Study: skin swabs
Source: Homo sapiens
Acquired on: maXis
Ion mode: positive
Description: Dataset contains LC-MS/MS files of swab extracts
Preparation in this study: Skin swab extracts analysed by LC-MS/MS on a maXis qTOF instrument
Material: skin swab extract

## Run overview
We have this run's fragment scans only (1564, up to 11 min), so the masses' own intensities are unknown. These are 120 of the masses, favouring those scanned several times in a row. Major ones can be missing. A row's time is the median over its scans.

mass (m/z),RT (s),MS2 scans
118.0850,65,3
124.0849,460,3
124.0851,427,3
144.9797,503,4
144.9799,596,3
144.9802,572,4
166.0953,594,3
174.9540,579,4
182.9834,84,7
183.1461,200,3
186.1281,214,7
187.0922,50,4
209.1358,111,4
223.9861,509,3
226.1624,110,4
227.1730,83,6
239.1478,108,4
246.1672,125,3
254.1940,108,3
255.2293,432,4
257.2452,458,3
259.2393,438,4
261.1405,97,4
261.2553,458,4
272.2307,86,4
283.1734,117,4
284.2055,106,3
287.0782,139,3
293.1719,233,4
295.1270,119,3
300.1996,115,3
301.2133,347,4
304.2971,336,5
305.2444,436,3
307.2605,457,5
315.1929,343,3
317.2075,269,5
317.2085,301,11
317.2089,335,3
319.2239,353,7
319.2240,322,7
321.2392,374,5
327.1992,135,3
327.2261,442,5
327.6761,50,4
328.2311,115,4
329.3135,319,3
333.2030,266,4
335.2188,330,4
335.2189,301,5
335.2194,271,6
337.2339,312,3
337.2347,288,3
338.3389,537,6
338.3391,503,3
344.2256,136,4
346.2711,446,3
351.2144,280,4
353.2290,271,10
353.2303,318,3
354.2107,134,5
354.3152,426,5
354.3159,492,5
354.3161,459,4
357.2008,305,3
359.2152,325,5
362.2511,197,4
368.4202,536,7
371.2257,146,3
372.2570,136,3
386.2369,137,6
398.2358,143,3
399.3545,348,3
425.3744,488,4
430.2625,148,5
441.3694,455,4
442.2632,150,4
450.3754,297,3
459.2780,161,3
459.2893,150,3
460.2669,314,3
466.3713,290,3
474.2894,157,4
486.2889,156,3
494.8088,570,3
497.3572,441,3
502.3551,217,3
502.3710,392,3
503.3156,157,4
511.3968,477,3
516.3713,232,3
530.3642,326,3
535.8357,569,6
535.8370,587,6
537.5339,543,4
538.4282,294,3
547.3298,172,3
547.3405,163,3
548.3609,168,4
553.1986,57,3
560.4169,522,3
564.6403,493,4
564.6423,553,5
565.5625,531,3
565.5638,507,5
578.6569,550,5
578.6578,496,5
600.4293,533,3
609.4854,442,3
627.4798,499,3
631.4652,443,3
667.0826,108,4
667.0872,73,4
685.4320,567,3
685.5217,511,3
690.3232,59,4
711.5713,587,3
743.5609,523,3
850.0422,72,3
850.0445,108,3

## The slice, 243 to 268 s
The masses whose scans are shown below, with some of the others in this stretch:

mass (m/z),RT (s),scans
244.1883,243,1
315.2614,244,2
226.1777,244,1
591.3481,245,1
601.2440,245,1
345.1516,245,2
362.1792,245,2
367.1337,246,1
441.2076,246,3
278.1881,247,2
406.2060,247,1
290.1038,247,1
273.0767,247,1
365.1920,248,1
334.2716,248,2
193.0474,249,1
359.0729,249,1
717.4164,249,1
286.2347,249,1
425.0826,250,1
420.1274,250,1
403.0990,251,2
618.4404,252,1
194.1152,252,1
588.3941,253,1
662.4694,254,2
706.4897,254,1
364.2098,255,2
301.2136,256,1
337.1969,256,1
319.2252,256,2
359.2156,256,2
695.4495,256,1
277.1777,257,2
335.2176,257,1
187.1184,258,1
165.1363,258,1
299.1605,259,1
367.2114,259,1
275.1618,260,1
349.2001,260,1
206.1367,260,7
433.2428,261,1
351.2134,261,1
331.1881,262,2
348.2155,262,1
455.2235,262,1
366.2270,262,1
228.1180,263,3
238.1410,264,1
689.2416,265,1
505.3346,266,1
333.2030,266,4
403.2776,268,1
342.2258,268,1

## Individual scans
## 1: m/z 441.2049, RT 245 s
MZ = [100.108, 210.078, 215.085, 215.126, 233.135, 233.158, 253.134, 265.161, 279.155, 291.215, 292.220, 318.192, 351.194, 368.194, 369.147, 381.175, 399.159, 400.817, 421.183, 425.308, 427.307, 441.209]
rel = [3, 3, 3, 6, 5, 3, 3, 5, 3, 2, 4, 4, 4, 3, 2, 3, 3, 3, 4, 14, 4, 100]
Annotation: Mass differences fit C3H6 to 399.159, C6H10O5 to 279.155.

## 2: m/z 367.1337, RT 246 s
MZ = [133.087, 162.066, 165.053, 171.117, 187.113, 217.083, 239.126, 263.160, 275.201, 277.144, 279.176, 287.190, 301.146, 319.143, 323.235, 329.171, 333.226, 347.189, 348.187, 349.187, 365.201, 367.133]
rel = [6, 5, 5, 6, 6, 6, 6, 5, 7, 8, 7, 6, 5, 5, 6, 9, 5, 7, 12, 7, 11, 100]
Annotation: Best ion formula, uncertain: C16H24NaO8+. This ion alone may not settle the call.

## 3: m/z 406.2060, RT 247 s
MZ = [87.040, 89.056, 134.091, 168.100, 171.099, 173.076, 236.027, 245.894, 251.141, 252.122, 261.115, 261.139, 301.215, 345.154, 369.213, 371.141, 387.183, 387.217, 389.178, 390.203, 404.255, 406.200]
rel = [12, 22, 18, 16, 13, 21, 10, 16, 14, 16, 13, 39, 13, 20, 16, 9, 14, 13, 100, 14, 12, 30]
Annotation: Mass differences fit NH3 to 389.178.

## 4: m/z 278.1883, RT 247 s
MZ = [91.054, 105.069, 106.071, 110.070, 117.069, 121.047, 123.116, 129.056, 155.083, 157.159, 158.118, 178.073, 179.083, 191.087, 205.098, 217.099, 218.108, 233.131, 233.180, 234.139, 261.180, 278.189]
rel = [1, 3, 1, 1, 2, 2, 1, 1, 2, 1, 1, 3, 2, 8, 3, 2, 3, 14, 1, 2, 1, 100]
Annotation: The ion is C20H24N+. A better scan would help confirm this.
Peaks: 91.054 C7H7+; 105.069 C8H9+; 117.069 C9H9+; 123.116 C9H15+; 191.087 C15H11+ (loss of C5H13N); 233.131 C18H17+ (loss of C2H7N); 278.189 C20H24N+ (precursor)

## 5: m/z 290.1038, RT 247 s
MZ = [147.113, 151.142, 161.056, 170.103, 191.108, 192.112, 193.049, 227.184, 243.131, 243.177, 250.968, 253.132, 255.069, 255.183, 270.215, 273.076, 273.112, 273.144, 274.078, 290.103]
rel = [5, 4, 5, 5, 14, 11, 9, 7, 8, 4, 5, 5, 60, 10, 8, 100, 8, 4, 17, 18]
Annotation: Mass differences fit NH3 to 273.076. Tentative formulas, best first: C12H20NO5S+, score 0.25.

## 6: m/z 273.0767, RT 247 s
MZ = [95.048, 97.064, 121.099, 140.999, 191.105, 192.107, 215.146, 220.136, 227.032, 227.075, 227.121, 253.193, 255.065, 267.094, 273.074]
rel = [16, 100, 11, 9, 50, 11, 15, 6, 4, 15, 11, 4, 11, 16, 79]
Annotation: Mass differences fit H2O to 255.065. Tentative formulas, best first: C10H18NaO5S+, score 0.30; C12H17O5S+, score 0.09.

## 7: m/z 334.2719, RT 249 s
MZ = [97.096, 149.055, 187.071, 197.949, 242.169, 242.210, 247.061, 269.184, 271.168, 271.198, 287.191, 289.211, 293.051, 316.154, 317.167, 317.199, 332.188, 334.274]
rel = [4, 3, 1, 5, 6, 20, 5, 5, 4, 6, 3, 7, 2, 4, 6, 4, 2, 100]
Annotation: Best ion formula, uncertain: C21H36NO2+. The call may need more than this one scan.

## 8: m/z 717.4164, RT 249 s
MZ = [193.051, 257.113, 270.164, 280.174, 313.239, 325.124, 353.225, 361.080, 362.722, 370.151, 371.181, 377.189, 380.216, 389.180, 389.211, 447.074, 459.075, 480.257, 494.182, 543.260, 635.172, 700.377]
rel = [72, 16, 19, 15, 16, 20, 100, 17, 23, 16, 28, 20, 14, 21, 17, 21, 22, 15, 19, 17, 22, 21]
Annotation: Tentative formulas, best first: C40H61O11+, score 0.09.

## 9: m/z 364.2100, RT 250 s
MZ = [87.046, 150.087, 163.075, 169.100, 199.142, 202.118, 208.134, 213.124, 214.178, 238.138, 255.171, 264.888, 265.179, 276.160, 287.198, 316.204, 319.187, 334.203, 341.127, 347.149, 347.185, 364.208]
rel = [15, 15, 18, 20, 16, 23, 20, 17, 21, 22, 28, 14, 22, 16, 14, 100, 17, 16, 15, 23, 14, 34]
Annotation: Best ion formula, uncertain: C20H30NO5+. A better scan would help confirm this.

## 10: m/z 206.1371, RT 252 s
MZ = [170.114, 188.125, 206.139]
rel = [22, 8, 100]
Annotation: Best ion formula, uncertain: C9H20NO4+. A better scan would help confirm this.

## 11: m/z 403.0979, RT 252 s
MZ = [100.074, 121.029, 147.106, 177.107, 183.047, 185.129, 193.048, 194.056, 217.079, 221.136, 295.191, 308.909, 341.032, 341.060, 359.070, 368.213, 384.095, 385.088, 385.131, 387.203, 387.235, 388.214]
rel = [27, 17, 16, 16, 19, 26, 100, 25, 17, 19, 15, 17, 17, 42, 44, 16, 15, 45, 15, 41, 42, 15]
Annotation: The ion is C20H19O9+. A better scan would help confirm this. Much of the strong signal is not assigned to this ion.

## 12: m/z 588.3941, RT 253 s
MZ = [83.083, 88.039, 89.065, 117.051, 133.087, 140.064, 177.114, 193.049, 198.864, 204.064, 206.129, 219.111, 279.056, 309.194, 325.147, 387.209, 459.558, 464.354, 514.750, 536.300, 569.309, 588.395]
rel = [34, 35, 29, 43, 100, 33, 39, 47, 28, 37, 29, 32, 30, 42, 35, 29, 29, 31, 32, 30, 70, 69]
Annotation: Small ions: 88.039 C3H6NO2+.

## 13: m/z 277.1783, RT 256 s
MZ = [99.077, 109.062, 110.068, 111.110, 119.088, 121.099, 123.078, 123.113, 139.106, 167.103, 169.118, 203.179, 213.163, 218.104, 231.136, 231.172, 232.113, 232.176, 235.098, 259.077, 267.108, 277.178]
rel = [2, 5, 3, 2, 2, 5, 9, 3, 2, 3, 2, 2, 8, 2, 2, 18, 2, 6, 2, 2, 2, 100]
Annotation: Best ion formula, uncertain: C17H25O3+.
Peaks: 121.099 C9H13+; 123.078 C8H11O+; 203.179 C15H23+ (loss of C2H2O3); 213.163 C16H21+ (loss of CH2O2 + H2O); 231.136 C15H19O2+ (loss of C2H6O); 231.172 C16H23O+ (loss of CH2O2); 277.178 C17H25O3+ (precursor)

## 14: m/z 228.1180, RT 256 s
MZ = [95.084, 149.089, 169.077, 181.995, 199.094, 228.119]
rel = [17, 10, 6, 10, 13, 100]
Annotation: Tentatively Dexpanthenol, CC(C)(CO)C(O)C(=O)NCCCO (C9H19NO4, [M+Na]+). This ion alone may not settle the call.
Peaks: 199.094 C8H16NaO4+ (loss of CH3N); 228.119 C9H19NNaO4+ (precursor)

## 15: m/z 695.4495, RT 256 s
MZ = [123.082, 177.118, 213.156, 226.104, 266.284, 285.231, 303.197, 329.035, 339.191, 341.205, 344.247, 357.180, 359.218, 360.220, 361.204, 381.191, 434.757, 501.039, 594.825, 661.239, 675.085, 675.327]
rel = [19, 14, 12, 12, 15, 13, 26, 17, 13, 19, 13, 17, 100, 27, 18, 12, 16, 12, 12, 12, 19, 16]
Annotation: Best ion formula, uncertain: C40H64NaO8+. This ion alone may not settle the call.
Peaks: 123.082 C8H11O+; 303.197 C19H27O3+; 339.191 C20H28NaO3+; 341.205 C20H30NaO3+; 361.204 C21H29O5+

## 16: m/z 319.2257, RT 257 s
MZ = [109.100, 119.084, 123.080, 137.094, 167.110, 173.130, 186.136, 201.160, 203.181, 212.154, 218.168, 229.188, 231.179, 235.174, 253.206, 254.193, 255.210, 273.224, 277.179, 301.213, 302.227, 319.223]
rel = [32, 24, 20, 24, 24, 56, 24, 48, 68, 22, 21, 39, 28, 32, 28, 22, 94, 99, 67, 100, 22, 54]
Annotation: Ion C20H31O3+, likely [M+H]+ of C20H30O3; structure open.
Peaks: 109.100 C8H13+; 119.084 C9H11+; 123.080 C8H11O+; 137.094 C9H13O+; 203.181 C15H23+; 255.210 C19H27+ (loss of CH2O2 + H2O); 273.224 C19H29O+ (loss of CH2O2); 277.179 C17H25O3+ (loss of C3H6); 301.213 C20H29O2+ (loss of H2O); 319.223 C20H31O3+ (precursor)

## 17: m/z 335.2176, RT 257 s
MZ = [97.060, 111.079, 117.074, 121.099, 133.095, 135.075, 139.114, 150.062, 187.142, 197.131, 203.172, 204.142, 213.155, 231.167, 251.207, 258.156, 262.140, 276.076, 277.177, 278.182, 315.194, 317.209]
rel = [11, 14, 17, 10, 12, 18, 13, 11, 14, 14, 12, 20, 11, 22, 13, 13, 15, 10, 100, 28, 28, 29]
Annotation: Best ion formula, uncertain: C20H31O4+. A better scan would help confirm this. Much of the strong signal is not assigned to this ion.

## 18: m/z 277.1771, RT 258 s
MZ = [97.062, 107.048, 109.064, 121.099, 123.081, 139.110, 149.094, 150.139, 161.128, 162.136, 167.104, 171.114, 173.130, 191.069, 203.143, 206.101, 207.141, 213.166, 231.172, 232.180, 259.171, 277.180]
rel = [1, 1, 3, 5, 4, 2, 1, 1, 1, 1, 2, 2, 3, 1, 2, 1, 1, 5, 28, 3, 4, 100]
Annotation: Ion C17H25O3+, likely [M+H]+ of C17H24O3; structure open.
Peaks: 107.048 C7H7O+; 109.064 C7H9O+; 123.081 C8H11O+; 191.069 C11H11O3+ (loss of C6H14); 203.143 C14H19O+ (loss of C3H6O2); 213.166 C16H21+ (loss of CH2O2 + H2O); 231.172 C16H23O+ (loss of CH2O2); 259.171 C17H23O2+ (loss of H2O); 277.180 C17H25O3+ (precursor)
Structure candidates for C17H24O3 [M+H]+, most likely first: 13-Keto-8(14)-Podocarpen-18-oic acid, CC1(C(=O)O)CCCC2(C)C3CCC(=O)C=C3CCC12 (31%); CC(C)=C1CC(C)(C(=O)O)C23CCCC12CC(=O)CC3 (7%); CC1(C(=O)O)CCC2C(CCC3=CC(=O)CCC32C)C1 (3%); other (59%)

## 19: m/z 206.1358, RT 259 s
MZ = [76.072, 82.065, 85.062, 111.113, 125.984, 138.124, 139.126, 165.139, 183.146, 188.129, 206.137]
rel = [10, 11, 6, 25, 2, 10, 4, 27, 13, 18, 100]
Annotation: Best ion formula, uncertain: C9H20NO4+. A better scan would help confirm this.

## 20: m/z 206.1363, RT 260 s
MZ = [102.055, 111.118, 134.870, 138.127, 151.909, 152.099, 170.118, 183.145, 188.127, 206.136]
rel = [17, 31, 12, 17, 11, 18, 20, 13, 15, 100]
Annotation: Best ion formula, uncertain: C9H20NO4+. A better scan would help confirm this.
Peaks: 102.055 C4H8NO2+; 111.118 C8H15+ (loss of CH5NO4); 170.118 C9H16NO2+ (loss of 2 H2O); 188.127 C9H18NO3+ (loss of H2O); 206.136 C9H20NO4+ (precursor)
Structure candidates for C9H19NO4 [M+H]+, most likely first: Dexpanthenol, CC(C)(CO)C(O)C(=O)NCCCO (38%); other (62%)

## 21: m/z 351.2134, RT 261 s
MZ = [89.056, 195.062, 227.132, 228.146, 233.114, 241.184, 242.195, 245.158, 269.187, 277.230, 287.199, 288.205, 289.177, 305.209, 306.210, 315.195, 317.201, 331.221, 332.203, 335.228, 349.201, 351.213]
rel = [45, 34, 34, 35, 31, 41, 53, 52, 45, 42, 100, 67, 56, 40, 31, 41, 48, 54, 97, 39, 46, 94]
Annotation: The ion is C20H31O5+. A better scan would help confirm this. Much of the strong signal is not assigned to this ion.

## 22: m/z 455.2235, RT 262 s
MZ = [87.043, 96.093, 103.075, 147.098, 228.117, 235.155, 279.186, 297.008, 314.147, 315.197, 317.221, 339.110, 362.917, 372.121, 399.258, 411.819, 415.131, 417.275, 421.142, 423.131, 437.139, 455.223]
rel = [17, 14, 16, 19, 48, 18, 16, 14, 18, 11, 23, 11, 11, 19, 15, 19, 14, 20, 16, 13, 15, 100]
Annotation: The ion is C21H36NaO9+. This ion alone may not settle the call. Much of the strong signal is not assigned to this ion.

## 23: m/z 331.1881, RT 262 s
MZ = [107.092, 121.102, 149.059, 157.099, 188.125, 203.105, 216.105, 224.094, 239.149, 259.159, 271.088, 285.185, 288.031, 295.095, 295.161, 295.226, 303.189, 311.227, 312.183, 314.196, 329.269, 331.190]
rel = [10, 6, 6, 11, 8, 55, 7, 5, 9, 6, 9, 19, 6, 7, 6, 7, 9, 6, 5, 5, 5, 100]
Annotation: The ion is C20H27O4+. A better scan would help confirm this.

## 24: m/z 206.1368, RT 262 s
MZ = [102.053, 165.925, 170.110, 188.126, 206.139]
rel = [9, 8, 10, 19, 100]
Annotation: Best ion formula, uncertain: C9H20NO4+. A better scan would help confirm this.

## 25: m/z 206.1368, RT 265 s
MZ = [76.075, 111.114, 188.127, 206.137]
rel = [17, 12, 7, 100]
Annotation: Tentatively Dexpanthenol, CC(C)(CO)C(O)C(=O)NCCCO (C9H19NO4, [M+H]+).
Peaks: 76.075 C3H10NO+; 188.127 C9H18NO3+ (loss of H2O); 206.137 C9H20NO4+ (precursor)
Structure candidates for C9H19NO4 [M+H]+, most likely first: Dexpanthenol, CC(C)(CO)C(O)C(=O)NCCCO (51%); other (49%)

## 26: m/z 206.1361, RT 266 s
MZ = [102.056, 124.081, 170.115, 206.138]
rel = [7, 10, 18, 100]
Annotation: The ion is C9H20NO4+. A better scan would help confirm this.

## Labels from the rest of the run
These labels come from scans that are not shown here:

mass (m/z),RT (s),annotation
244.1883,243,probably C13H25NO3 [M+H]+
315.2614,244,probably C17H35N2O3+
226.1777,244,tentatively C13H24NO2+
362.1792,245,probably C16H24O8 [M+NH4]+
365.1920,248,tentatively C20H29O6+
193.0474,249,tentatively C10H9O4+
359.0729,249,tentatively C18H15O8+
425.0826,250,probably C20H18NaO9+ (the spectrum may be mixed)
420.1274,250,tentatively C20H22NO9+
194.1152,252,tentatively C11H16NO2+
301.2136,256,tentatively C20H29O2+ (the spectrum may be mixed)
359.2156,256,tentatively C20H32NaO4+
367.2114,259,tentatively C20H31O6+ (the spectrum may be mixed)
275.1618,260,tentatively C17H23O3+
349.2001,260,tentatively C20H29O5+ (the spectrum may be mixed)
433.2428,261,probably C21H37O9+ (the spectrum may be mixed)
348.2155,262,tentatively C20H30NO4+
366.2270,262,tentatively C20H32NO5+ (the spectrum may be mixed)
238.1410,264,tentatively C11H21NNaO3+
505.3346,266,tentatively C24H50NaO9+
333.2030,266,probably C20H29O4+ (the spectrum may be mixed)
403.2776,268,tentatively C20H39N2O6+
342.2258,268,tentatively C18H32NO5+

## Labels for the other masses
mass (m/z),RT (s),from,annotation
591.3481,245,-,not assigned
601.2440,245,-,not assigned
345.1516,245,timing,probably [M+H]+ of the molecule that gives 362.1792 (C16H24O8)
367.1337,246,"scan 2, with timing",probably [M+Na]+ of the molecule that gives 362.1792 (C16H24O8)
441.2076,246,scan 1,not assigned
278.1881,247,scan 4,probably C20H24N+
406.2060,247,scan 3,not assigned
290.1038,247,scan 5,not assigned
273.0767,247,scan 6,not assigned
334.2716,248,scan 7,tentatively C21H36NO2+
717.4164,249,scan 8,not assigned
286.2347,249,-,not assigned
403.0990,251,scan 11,probably C20H19O9+ (the spectrum may be mixed)
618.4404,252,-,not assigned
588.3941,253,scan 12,not assigned
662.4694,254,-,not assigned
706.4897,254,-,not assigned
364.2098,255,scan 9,tentatively C20H30NO5+
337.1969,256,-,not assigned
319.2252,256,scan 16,probably C20H30O3 [M+H]+
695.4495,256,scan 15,tentatively C40H64NaO8+
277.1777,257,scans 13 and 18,probably C17H24O3 [M+H]+
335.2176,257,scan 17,tentatively C20H31O4+ (the spectrum may be mixed)
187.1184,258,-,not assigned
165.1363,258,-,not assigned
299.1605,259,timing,probably [M+Na]+ of the molecule that gives 277.1777 (C17H24O3)
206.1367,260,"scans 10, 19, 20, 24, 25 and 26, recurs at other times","tentatively Dexpanthenol, C9H19NO4 [M+H]+ (perhaps background, or a peak's tail)"
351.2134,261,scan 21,probably C20H31O5+ (the spectrum may be mixed)
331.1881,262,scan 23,probably C20H27O4+
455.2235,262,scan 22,probably C21H36NaO9+ (the spectrum may be mixed)
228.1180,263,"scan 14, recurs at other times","tentatively Dexpanthenol, C9H19NO4 [M+Na]+ (perhaps background, or a peak's tail)"
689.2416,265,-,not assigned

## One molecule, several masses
- At 245 s, 3 masses probably come from one molecule, C16H24O8: 362.1792 [M+NH4]+, 345.1516 [M+H]+ and 367.1337 [M+Na]+.
- At 257 s, 2 masses probably come from one molecule, C17H24O3: 277.1777 [M+H]+ and 299.1605 [M+Na]+.